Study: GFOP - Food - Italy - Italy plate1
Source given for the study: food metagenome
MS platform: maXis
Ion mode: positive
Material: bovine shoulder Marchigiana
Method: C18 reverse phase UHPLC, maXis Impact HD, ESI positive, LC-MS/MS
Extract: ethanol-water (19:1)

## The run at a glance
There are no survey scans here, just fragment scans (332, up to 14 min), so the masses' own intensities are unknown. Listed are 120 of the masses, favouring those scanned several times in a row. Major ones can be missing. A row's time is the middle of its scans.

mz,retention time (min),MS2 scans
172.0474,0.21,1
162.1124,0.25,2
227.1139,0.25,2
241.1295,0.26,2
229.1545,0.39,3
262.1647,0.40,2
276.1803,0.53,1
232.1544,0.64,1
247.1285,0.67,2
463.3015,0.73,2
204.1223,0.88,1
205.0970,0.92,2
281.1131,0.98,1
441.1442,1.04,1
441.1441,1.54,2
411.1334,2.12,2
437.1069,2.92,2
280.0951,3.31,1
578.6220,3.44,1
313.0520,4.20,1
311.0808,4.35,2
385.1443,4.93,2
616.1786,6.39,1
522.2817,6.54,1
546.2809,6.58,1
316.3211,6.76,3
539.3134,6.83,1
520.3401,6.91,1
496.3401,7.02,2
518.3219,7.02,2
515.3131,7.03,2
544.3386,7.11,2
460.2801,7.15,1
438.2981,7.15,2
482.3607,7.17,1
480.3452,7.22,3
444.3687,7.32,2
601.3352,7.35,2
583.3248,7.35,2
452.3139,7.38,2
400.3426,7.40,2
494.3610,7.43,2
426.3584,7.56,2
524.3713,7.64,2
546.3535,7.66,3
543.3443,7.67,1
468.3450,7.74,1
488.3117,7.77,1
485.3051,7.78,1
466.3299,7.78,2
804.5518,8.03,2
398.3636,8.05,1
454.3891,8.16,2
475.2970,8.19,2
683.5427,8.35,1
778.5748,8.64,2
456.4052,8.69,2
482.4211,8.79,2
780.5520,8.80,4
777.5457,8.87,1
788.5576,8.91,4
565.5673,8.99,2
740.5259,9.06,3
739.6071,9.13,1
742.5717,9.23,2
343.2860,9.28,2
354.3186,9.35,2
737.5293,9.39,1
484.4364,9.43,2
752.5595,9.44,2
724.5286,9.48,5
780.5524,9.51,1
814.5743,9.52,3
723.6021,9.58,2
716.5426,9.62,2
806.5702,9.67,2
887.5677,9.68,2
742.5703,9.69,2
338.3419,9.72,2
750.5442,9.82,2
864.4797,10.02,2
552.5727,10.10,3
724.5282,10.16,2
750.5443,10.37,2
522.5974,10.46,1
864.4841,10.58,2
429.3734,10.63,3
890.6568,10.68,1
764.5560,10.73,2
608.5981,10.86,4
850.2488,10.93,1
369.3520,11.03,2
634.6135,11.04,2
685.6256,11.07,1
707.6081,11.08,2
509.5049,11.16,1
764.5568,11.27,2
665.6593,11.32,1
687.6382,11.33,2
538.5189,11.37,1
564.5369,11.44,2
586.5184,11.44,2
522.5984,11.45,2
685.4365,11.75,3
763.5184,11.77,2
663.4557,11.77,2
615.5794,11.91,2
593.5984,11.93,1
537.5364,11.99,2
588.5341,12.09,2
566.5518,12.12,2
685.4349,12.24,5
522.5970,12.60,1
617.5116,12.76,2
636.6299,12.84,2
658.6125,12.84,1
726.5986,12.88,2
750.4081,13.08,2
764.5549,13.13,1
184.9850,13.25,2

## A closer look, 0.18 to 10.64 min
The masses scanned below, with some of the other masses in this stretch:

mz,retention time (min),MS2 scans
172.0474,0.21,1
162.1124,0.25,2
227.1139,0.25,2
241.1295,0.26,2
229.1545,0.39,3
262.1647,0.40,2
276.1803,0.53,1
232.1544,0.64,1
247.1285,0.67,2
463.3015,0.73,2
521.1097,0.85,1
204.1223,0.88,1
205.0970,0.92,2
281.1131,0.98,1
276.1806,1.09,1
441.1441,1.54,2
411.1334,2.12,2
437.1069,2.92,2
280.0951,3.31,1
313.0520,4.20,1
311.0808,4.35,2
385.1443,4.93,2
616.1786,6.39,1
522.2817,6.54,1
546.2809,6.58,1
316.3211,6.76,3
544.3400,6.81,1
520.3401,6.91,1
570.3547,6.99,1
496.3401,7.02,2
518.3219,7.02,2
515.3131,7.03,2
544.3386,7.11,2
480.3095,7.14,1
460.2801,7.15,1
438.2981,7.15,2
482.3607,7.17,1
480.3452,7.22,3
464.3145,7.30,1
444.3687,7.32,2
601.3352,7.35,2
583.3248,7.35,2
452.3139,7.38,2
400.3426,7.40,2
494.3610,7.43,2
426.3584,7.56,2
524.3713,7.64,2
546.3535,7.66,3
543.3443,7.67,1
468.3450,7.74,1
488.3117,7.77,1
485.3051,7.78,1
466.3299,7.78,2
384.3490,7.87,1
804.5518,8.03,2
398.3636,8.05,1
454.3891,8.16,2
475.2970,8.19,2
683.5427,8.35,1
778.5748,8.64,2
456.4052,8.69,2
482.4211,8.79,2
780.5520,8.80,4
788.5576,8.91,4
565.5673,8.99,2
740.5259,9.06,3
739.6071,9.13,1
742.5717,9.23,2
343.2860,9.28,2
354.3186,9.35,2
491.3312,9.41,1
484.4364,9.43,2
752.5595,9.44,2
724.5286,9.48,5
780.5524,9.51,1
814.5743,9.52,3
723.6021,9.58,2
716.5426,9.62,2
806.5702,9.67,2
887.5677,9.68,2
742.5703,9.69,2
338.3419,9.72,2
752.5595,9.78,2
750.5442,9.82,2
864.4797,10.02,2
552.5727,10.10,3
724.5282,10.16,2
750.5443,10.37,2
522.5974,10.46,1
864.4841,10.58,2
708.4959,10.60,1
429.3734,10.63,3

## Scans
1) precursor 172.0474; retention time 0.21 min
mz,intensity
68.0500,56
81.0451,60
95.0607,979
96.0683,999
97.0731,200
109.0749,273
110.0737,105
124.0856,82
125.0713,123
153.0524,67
Low-mass fragments fit 95.0607 C5H7N2+, 81.0451 C4H5N2+, 68.0500 C4H6N+.

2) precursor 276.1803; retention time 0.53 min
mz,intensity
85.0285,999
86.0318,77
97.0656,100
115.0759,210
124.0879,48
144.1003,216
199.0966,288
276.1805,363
acylcarnitine; CAR 6:0;O; C13H25NO5; [M+H]+. Only the carbons, unsaturation and extra oxygens of the chain are known.
Fragment ions: 85.0285 C4H5O2+ | 97.0656 C6H9O+ | 115.0759 C6H11O2+ | 199.0966 C10H15O4+ | 276.1805 C13H26NO5+ precursor

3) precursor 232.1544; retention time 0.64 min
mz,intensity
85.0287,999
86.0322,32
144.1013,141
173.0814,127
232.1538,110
Lipid: CAR 4:0 (C11H21NO4, [M+H]+).
Fragment ions: 85.0287 C4H5O2+ | 144.1013 C7H14NO2+ | 173.0814 C8H13O4+ | 232.1538 C11H22NO4+ precursor

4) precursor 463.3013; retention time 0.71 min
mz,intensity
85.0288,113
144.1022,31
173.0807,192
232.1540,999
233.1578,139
Ion formula C22H43N2O8+; adduct and structure open. (p = 0.97).
Fragment ions: 85.0288 C4H5O2+ | 173.0807 C8H13O4+ | 232.1540 C11H22NO4+

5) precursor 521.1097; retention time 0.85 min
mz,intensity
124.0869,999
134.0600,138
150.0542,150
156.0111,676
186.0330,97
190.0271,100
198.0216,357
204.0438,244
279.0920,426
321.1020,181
Low-mass fragments fit 124.0869 C6H10N3+.

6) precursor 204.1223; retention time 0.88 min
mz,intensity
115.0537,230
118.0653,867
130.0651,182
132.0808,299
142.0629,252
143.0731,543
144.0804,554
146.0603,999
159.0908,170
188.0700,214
No confident match or formula.

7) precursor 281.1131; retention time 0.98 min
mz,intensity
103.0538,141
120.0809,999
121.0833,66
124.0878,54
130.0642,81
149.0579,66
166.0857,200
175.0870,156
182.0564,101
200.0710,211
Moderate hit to Asp-Phe, NC(CC(=O)O)C(=O)NC(Cc1ccccc1)C(=O)O; C13H16N2O5 as [M+H]+. The formula is firmer than the structure. Class: Carboxylic acids and derivatives.
Fragment ions: 103.0538 C8H7+ | 120.0809 C8H10N+ | 130.0642 C9H8N+ | 166.0857 C9H12NO2+ | 175.0870 C10H11N2O+ | 182.0564 C9H10O4+• | 200.0710 C12H10NO2+

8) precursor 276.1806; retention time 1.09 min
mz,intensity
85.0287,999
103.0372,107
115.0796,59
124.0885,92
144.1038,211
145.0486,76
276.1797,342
Low-mass fragments fit 85.0287 C4H5O2+. Tentative formulas, best first: C13H26NO5+ 0.26.

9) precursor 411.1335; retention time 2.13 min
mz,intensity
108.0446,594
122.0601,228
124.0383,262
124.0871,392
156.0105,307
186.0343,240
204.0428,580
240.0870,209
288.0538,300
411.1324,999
Likely formula C17H22N4O6S ([M+H]+, ion C17H23N4O6S+). (p = 0.91).
Fragment ions: 108.0446 C6H6NO+ | 122.0601 C7H8NO+ | 124.0871 C6H10N3+ | 156.0105 C6H6NO2S+ | 240.0870 C11H14NO5+ | 288.0538 C11H14NO6S+ | 411.1324 C17H23N4O6S+ precursor
Structure candidates for C17H22N4O6S [M+H]+, most likely first: Cc1cc(C)nc(NS(=O)(=O)c2ccc(NC3OCC(O)C(O)C3O)cc2)n1 (in silico) 0.16 | Cc1cc(C)nc(NS(=O)(=O)c2ccc(NC3OC(CO)C(O)C3O)cc2)n1 (in silico) 0.04 | not listed 0.80

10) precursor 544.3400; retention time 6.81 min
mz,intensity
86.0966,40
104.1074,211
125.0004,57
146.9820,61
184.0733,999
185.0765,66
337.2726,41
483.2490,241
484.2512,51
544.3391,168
Lipid LPC 20:4 (C28H50NO7P, [M+H]+); chains and positions are not fixed. (p = 0.94).
Fragment ions: 104.1074 C5H14NO+ | 125.0004 C2H6O4P+ | 337.2726 C21H37O3+ | 544.3391 C28H51NO7P+ precursor

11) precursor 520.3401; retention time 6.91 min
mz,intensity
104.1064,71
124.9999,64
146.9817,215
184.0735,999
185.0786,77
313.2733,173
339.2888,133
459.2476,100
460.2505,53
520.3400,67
Likely formula C26H50NO7P ([M+H]+, ion C26H51NO7P+). (p = 0.98). Class: Glycerophospholipids.
Fragment ions: 104.1064 C5H14NO+ | 124.9999 C2H6O4P+ | 313.2733 C19H37O3+ | 339.2888 C21H39O3+ | 520.3400 C26H51NO7P+ precursor

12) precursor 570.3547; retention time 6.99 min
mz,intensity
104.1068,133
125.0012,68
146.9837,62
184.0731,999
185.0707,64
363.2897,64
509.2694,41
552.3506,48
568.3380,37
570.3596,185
Likely the lipid LPC 22:5 (C30H52NO7P, [M+H]+). (p = 0.88).
Fragment ions: 104.1068 C5H14NO+ | 146.9837 C4H4O4P+ | 363.2897 C23H39O3+ | 570.3596 C30H53NO7P+ precursor

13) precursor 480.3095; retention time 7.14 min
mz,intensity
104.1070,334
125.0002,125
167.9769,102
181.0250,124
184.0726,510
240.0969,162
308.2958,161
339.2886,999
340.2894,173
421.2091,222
Ion formula C23H47NO7P+; adduct and structure open. (p = 1.00). Class: Glycerophospholipids.
Fragment ions: 104.1070 C5H14NO+ | 125.0002 C2H6O4P+ | 181.0250 C5H10O5P+ | 308.2958 C20H38NO+ | 339.2886 C21H39O3+

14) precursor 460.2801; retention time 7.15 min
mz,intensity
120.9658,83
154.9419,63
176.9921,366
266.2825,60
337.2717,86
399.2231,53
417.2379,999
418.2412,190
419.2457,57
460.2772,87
Lipid LPE O-16:1 (C21H44NO6P, [M+Na]+); chains and positions are not fixed. Another ion of the same compound would help confirm this. (p = 0.91).
Fragment ions: 176.9921 C3H7NaO5P+ | 337.2717 C19H38NaO3+ | 417.2379 C19H39NaO6P+ | 460.2772 C21H44NNaO6P+ precursor

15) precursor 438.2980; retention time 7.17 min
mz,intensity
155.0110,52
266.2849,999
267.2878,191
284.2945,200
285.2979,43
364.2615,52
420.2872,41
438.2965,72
Appears at about the same time as scan 14, and together they fit one molecule, C21H44NO6P, as [M+Na]+ there and [M+H]+ here. LPE O-16:1, C21H44NO6P, [M+H]+ (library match). Class: ether lysophosphatidylethanolamine.
Fragment ions: 155.0110 C3H8O5P+ | 266.2849 C18H36N+ | 284.2945 C18H38NO+ | 364.2615 C18H39NO4P+ | 420.2872 C21H43NO5P+ | 438.2965 C21H45NO6P+ precursor

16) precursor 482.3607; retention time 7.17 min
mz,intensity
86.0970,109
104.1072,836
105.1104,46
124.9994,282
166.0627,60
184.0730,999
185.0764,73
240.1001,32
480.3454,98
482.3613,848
Likely the lipid LPC O-16:0 (C24H52NO6P, [M+H]+). (p = 0.75).
Fragment ions: 86.0970 C5H12N+ | 104.1072 C5H14NO+ | 124.9994 C2H6O4P+ | 166.0627 C5H13NO3P+ | 482.3613 C24H53NO6P+ precursor

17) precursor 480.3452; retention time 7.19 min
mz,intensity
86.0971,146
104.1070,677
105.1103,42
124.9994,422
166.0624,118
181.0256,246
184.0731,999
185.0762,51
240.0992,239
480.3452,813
Ion formula C24H51NO6P+; adduct and structure open. (p = 1.00). Class: Glycerophospholipids.
Fragment ions: 86.0971 C5H12N+ | 104.1070 C5H14NO+ | 124.9994 C2H6O4P+ | 166.0624 C5H13NO3P+ | 181.0256 C5H10O5P+ | 240.0992 C8H19NO5P+ | 480.3452 C24H51NO6P+ precursor

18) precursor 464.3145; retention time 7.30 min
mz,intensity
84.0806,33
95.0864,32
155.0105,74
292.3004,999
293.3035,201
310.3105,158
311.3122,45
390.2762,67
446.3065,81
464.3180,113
Likely formula C23H46NO6P ([M+H]+, ion C23H47NO6P+). (p = 0.99). Class: Glycerophospholipids.
Fragment ions: 155.0105 C3H8O5P+ | 292.3004 C20H38N+ | 310.3105 C20H40NO+ | 390.2762 C20H41NO4P+ | 464.3180 C23H47NO6P+ precursor
Structure candidates for C23H46NO6P [M+H]+, most likely first: CCCCCC=CCC=CCCCCCCCCNCCOP(=O)(O)OCC(O)CO (in silico) 0.14 | not listed 0.86

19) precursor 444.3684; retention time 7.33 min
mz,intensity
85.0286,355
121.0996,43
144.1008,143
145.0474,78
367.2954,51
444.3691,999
acylcarnitine; CAR 18:0;O; C25H49NO5; [M+H]+. Only the carbons, unsaturation and extra oxygens of the chain are known.
Fragment ions: 85.0286 C4H5O2+ | 144.1008 C7H14NO2+ | 444.3691 C25H50NO5+ precursor

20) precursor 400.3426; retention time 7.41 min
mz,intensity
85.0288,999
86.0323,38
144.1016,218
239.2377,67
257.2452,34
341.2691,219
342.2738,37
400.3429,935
Ion formula C23H46NO4+; adduct and structure open. (p = 1.00). Class: Fatty Acyls.
Fragment ions: 85.0288 C4H5O2+ | 144.1016 C7H14NO2+ | 239.2377 C16H31O+ | 341.2691 C20H37O4+ | 400.3429 C23H46NO4+ precursor

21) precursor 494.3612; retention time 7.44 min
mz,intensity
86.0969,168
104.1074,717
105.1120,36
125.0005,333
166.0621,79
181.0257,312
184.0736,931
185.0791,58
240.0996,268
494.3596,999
Likely formula C25H52NO6P ([M+H]+, ion C25H53NO6P+). (p = 0.99). Class: Glycerophospholipids.
Fragment ions: 86.0969 C5H12N+ | 104.1074 C5H14NO+ | 125.0005 C2H6O4P+ | 166.0621 C5H13NO3P+ | 181.0257 C5H10O5P+ | 240.0996 C8H19NO5P+ | 494.3596 C25H53NO6P+ precursor

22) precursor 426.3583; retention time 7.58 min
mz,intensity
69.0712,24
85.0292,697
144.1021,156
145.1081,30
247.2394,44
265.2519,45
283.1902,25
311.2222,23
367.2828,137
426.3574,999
Ion formula C25H48NO4+; adduct and structure open. (p = 0.98). Class: Fatty Acyls. This scan alone may not settle the call.
Fragment ions: 85.0292 C4H5O2+ | 144.1021 C7H14NO2+ | 265.2519 C18H33O+ | 367.2828 C22H39O4+ | 426.3574 C25H48NO4+ precursor

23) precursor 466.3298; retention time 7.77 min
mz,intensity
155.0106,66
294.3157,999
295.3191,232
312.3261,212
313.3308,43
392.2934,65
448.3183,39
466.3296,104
Likely formula C23H48NO6P ([M+H]+, ion C23H49NO6P+). (p = 0.98). Class: Glycerophospholipids.
Fragment ions: 155.0106 C3H8O5P+ | 294.3157 C20H40N+ | 312.3261 C20H42NO+ | 392.2934 C20H43NO4P+ | 466.3296 C23H49NO6P+ precursor
Structure candidates for C23H48NO6P [M+H]+, most likely first: CCCCCCCCC=CCCCCCCCCNCCOP(=O)(O)OCC(O)CO (in silico) 0.09 | not listed 0.91

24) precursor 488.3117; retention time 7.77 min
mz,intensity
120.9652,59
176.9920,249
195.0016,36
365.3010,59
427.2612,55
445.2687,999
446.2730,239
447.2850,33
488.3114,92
Appears at about the same time as scan 23, and together they fit one molecule, C23H48NO6P, as [M+H]+ there and [M+Na]+ here. Likely the lipid LPE O-18:1 (C23H48NO6P, [M+Na]+). (p = 0.72).
Fragment ions: 176.9920 C3H7NaO5P+ | 365.3010 C21H42NaO3+ | 445.2687 C21H43NaO6P+ | 488.3114 C23H48NNaO6P+ precursor

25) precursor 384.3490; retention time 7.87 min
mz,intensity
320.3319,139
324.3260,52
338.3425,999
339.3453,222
Ion formula probably C23H46NO3+. (p = 0.90).
Fragment ions: 320.3319 C22H42N+ | 324.3260 C21H42NO+ | 338.3425 C22H44NO+
Structure candidates for C23H45NO3 [M+H]+, most likely first: 4-hydroxy-1-octadecylpyrrolidine-2-carboxylic acid, CCCCCCCCCCCCCCCCCCN1CC(O)CC1C(=O)O 0.23 | not listed 0.77

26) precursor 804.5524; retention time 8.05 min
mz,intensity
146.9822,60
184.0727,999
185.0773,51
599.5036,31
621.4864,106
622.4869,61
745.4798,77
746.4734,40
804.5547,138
Lipid PC 38:7 (C46H78NO8P, [M+H]+); chains and positions are not fixed. (p = 0.94).
Fragment ions: 745.4798 C43H70O8P+ | 746.4734 C42H69NO8P+ | 804.5547 C46H79NO8P+ precursor

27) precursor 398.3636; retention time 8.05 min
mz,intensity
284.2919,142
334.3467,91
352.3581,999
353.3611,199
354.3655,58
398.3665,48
Likely formula C24H47NO3 ([M+H]+, ion C24H48NO3+). (p = 0.99).
Fragment ions: 334.3467 C23H44N+ | 352.3581 C23H46NO+ | 398.3665 C24H48NO3+ precursor

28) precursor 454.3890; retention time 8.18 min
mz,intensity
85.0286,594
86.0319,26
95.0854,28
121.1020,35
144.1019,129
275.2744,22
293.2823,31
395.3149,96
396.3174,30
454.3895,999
Level 3: CAR 20:1 | C27H51NO4 | [M+H]+.
Fragment ions: 85.0286 C4H5O2+ | 95.0854 C7H11+ | 121.1020 C9H13+ | 144.1019 C7H14NO2+ | 395.3149 C24H43O4+ | 454.3895 C27H52NO4+ precursor

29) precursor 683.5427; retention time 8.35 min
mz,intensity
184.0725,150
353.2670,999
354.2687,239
Ion formula C38H76NaO8+; adduct and structure open. (p = 0.95)

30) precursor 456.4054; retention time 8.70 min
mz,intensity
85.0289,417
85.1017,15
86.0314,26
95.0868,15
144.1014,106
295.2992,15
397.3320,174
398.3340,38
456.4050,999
Fragments are those of a acylcarnitine. Mass fits CAR 20:0, C27H53NO4, as [M+H]+.
Fragment ions: 85.0289 C4H5O2+ | 144.1014 C7H14NO2+ | 397.3320 C24H45O4+ | 456.4050 C27H54NO4+ precursor

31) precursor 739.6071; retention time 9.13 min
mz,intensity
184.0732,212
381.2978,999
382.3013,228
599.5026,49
Ion formula C42H84NaO8+; adduct and structure open. (p = 0.96).
Fragment ions: 381.2978 C21H42NaO4+

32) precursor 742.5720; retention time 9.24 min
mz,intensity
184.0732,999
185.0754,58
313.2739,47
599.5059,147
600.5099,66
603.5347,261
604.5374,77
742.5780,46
[M+H]+ of PC O-34:3, C42H80NO7P (rule-based lipid annotation).
Fragment ions: 313.2739 C19H37O3+ | 603.5347 C39H71O4+ | 742.5780 C42H81NO7P+ precursor

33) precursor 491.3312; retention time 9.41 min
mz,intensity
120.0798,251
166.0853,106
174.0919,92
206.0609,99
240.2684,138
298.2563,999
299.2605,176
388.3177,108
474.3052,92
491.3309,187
Likely formula C28H46N2O3S ([M+H]+, ion C28H47N2O3S+). (p = 0.98). Class: Carboxylic acids and derivatives.
Fragment ions: 120.0798 C8H10N+ | 166.0853 C9H12NO2+ | 174.0919 C11H12NO+ | 206.0609 C14H8NO+ | 240.2684 C16H34N+ | 298.2563 C18H36NS+ | 474.3052 C28H44NO3S+ | 491.3309 C28H47N2O3S+ precursor
Structure candidates for C28H46N2O3S [M+H]+, most likely first: CCCCCCCCCCCCCCCC1NC(C(=O)NC(Cc2ccccc2)C(=O)O)CS1 (in silico) 0.19 | not listed 0.81

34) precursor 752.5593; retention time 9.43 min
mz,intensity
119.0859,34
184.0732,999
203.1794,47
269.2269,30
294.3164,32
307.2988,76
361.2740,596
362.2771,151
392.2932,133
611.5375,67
Ion formula C43H79NO7P+; adduct and structure open. (p = 0.99). Class: Glycerophospholipids.
Fragment ions: 203.1794 C15H23+ | 307.2988 C21H39O+ | 361.2740 C23H37O3+ | 611.5375 C41H71O3+

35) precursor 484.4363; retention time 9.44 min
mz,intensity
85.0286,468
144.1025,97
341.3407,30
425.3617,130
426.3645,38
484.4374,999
acylcarnitine; CAR 22:0; C29H57NO4; [M+H]+. Branching and the place of the chain on the backbone are not determined.
Fragment ions: 85.0286 C4H5O2+ | 144.1025 C7H14NO2+ | 341.3407 C22H45O2+ | 425.3617 C26H49O4+ | 484.4374 C29H58NO4+ precursor

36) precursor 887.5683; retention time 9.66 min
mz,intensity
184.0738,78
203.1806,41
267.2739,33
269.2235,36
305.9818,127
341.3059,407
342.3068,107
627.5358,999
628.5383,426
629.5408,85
Likely formula C47H83O13P ([M+H]+, ion C47H84O13P+). (p = 0.98). Class: Glycerophospholipids.
Fragment ions: 341.3059 C21H41O3+ | 627.5358 C41H71O4+

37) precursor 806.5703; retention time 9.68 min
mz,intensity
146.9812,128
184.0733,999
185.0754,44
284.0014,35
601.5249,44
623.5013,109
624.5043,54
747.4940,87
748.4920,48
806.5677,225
Likely formula C46H80NO8P ([M+H]+, ion C46H81NO8P+). (p = 0.95). Class: Glycerophospholipids.
Fragment ions: 747.4940 C43H72O8P+ | 748.4920 C42H71NO8P+ | 806.5677 C46H81NO8P+ precursor

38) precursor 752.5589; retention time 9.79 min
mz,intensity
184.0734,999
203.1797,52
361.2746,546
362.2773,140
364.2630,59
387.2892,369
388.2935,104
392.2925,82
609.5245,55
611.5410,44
Ion formula C43H79NO7P+; adduct and structure open. (p = 0.99). Class: Glycerophospholipids.
Fragment ions: 203.1797 C15H23+ | 361.2746 C23H37O3+ | 364.2630 C25H34NO+ | 387.2892 C25H39O3+ | 392.2925 C20H43NO4P+ | 609.5245 C41H69O3+ | 611.5410 C41H71O3+

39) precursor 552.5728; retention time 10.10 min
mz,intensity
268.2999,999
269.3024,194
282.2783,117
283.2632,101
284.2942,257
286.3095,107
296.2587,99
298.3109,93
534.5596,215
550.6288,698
Likely formula C36H73NO2 ([M+H]+, ion C36H74NO2+). (p = 0.97).
Fragment ions: 268.2999 C18H38N+ | 282.2783 C18H36NO+ | 283.2632 C18H35O2+ | 284.2942 C18H38NO+ | 286.3095 C18H40NO+ | 298.3109 C19H40NO+ | 534.5596 C36H72NO+
Structure candidates for C36H73NO2 [M+H]+, most likely first: N-[(2S,3R)-3-hydroxyoctadecan-2-yl]octadecanamide, CCCCCCCCCCCCCCCCCC(=O)NC(C)C(O)CCCCCCCCCCCCCCC 0.25 | N-(12-hydroxyoctadecyl)octadecanamide, CCCCCCCCCCCCCCCCCC(=O)NCCCCCCCCCCCC(O)CCCCCC 0.06 | not listed 0.69

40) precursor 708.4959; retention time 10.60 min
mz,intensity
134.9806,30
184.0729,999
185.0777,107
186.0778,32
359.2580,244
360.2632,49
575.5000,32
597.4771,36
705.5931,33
Level 3: PC O-32:6 | C40H70NO7P | [M+H]+.
Fragment ions: 359.2580 C23H35O3+

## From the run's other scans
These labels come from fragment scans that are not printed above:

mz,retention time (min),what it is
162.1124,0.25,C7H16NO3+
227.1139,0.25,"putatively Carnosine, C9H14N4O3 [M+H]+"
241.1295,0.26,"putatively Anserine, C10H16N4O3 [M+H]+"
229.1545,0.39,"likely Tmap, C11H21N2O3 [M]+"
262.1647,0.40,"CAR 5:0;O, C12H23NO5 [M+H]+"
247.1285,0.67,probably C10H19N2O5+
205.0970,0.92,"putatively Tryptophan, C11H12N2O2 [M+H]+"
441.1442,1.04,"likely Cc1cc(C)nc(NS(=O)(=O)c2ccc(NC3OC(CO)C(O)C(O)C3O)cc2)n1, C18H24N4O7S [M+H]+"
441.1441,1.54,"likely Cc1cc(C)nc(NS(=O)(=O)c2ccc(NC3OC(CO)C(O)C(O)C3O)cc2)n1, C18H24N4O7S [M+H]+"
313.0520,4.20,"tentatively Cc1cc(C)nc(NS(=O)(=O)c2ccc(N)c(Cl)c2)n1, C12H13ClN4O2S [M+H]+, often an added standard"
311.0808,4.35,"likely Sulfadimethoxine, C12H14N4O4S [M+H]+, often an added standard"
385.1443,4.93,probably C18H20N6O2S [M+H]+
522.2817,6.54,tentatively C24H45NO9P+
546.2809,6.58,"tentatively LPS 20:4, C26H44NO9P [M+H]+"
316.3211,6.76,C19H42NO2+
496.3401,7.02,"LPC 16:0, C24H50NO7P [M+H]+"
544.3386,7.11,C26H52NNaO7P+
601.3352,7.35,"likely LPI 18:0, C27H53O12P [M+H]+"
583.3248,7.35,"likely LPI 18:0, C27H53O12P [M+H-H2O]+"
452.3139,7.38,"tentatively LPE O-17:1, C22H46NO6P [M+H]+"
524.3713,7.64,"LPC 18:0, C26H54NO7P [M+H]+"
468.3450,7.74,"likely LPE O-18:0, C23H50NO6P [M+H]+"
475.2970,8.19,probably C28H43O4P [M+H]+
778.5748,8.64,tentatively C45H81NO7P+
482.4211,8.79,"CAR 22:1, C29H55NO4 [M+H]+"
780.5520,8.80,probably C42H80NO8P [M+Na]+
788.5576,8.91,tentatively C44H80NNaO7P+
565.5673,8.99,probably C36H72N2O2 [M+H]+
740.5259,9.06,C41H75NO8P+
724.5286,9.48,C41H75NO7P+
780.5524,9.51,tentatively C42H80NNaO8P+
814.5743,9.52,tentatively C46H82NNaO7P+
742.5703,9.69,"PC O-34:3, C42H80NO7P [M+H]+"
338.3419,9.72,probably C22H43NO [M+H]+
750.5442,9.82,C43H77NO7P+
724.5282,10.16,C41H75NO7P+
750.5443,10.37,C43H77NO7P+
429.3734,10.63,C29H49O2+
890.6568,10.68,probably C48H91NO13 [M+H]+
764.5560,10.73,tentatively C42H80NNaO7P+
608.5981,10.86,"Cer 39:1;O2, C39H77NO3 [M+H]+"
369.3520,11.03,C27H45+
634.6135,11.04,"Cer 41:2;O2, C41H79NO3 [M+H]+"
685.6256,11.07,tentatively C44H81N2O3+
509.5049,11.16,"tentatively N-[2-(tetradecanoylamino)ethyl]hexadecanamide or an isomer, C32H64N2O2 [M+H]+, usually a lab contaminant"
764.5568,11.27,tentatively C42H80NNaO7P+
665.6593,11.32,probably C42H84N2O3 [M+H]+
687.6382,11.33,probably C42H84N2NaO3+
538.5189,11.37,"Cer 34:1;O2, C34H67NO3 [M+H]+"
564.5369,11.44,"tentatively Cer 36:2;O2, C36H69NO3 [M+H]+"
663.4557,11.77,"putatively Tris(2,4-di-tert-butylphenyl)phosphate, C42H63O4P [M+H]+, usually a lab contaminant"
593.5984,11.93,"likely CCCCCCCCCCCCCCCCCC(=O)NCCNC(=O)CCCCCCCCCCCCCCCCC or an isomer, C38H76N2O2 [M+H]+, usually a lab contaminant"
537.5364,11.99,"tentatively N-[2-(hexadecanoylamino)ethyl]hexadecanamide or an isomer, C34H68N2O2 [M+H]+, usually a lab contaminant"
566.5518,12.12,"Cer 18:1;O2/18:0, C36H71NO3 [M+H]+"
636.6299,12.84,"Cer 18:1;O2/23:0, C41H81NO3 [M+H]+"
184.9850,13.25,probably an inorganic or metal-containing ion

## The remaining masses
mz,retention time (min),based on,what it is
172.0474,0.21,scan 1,not assigned
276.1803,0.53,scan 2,"CAR 6:0;O, C13H25NO5 [M+H]+"
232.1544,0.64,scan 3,"CAR 4:0, C11H21NO4 [M+H]+"
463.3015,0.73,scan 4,C22H43N2O8+
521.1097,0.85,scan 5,not assigned
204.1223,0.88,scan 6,not assigned
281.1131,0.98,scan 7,"tentatively Asp-Phe or an isomer, C13H16N2O5 [M+H]+"
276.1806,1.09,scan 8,not assigned
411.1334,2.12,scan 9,probably C17H22N4O6S [M+H]+
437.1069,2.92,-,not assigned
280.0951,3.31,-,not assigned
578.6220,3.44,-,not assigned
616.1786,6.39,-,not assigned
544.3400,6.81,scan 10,"LPC 20:4, C28H50NO7P [M+H]+"
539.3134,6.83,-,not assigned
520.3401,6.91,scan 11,probably C26H50NO7P [M+H]+
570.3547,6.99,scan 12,"likely LPC 22:5, C30H52NO7P [M+H]+"
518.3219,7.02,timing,probably [M+Na]+ of the molecule that gives 496.3401 (LPC 16:0)
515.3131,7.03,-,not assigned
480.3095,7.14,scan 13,C23H47NO7P+
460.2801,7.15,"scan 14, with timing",probably [M+Na]+ of the molecule that gives 438.2981 (putatively LPE O-16:1)
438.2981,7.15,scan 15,"putatively LPE O-16:1, C21H44NO6P [M+H]+"
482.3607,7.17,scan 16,"likely LPC O-16:0, C24H52NO6P [M+H]+"
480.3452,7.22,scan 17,C24H51NO6P+
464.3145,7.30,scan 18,probably C23H46NO6P [M+H]+
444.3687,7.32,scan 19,"CAR 18:0;O, C25H49NO5 [M+H]+"
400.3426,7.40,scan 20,C23H46NO4+
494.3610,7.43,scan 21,probably C25H52NO6P [M+H]+
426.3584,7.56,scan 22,probably C25H48NO4+
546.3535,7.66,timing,probably [M+Na]+ of the molecule that gives 524.3713 (LPC 18:0)
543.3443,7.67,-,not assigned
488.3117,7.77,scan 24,"likely LPE O-18:1, C23H48NO6P [M+Na]+"
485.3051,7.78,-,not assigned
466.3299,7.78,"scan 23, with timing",probably [M+H]+ of the molecule that gives 488.3117 (likely LPE O-18:1)
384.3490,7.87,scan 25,tentatively C23H46NO3+
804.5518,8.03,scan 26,"PC 38:7, C46H78NO8P [M+H]+"
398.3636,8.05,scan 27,probably C24H47NO3 [M+H]+
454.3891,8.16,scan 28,"CAR 20:1, C27H51NO4 [M+H]+"
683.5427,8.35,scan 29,C38H76NaO8+
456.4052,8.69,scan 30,"CAR 20:0, C27H53NO4 [M+H]+"
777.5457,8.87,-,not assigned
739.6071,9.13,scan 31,C42H84NaO8+
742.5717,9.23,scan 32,"PC O-34:3, C42H80NO7P [M+H]+"
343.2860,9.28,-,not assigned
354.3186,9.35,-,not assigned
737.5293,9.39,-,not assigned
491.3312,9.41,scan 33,probably C28H46N2O3S [M+H]+
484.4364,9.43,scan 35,"CAR 22:0, C29H57NO4 [M+H]+"
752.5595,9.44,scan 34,C43H79NO7P+
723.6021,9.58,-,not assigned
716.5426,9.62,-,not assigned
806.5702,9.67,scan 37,probably C46H80NO8P [M+H]+
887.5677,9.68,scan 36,probably C47H83O13P [M+H]+
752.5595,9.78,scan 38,C43H79NO7P+
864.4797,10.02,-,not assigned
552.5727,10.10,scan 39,probably C36H73NO2 [M+H]+
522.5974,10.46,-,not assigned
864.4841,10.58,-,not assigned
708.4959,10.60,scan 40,"PC O-32:6, C40H70NO7P [M+H]+"
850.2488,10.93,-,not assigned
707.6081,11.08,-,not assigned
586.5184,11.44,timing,probably [M+Na]+ of the molecule that gives 564.5369 (tentatively Cer 36:2;O2)
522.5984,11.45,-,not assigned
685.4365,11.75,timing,"probably [M+Na]+ of the molecule that gives 663.4557 (putatively Tris(2,4-di-tert-butylphenyl)phosphate), usually a lab contaminant"
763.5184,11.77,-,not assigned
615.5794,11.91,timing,"probably [M+Na]+ of the molecule that gives 593.5984 (C38H76N2O2), usually a lab contaminant"
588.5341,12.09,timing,probably [M+Na]+ of the molecule that gives 566.5518 (Cer 18:1;O2/18:0)
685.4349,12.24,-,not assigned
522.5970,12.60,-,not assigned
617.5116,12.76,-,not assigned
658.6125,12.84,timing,probably [M+Na]+ of the molecule that gives 636.6299 (Cer 18:1;O2/23:0)
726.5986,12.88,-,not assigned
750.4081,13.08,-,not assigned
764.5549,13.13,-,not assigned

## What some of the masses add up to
- At 7.02 min, 2 masses probably come from one molecule, LPC 16:0 (C24H50NO7P): 496.3401 [M+H]+ and 518.3219 [M+Na]+.
- At 7.15 min, 2 masses probably come from one molecule, putatively LPE O-16:1 (C21H44NO6P): 438.2981 [M+H]+ and 460.2801 [M+Na]+.
- At 7.64 min, 2 masses probably come from one molecule, LPC 18:0 (C26H54NO7P): 524.3713 [M+H]+ and 546.3535 [M+Na]+.
- At 7.77 min, 2 masses probably come from one molecule, likely LPE O-18:1 (C23H48NO6P): 488.3117 [M+Na]+ and 466.3299 [M+H]+.
- At 11.44 min, 2 masses probably come from one molecule, tentatively Cer 36:2;O2 (C36H69NO3): 564.5369 [M+H]+ and 586.5184 [M+Na]+.
- At 11.77 min, 2 masses probably come from one molecule, putatively Tris(2,4-di-tert-butylphenyl)phosphate (C42H63O4P), usually a lab contaminant: 663.4557 [M+H]+ and 685.4365 [M+Na]+.
- At 11.93 min, 2 masses probably come from one molecule, likely CCCCCCCCCCCCCCCCCC(=O)NCCNC(=O)CCCCCCCCCCCCCCCCC or an isomer (C38H76N2O2), usually a lab contaminant: 593.5984 [M+H]+ and 615.5794 [M+Na]+.
- At 12.12 min, 2 masses probably come from one molecule, Cer 18:1;O2/18:0 (C36H71NO3): 566.5518 [M+H]+ and 588.5341 [M+Na]+.
- At 12.84 min, 2 masses probably come from one molecule, Cer 18:1;O2/23:0 (C41H81NO3): 636.6299 [M+H]+ and 658.6125 [M+Na]+.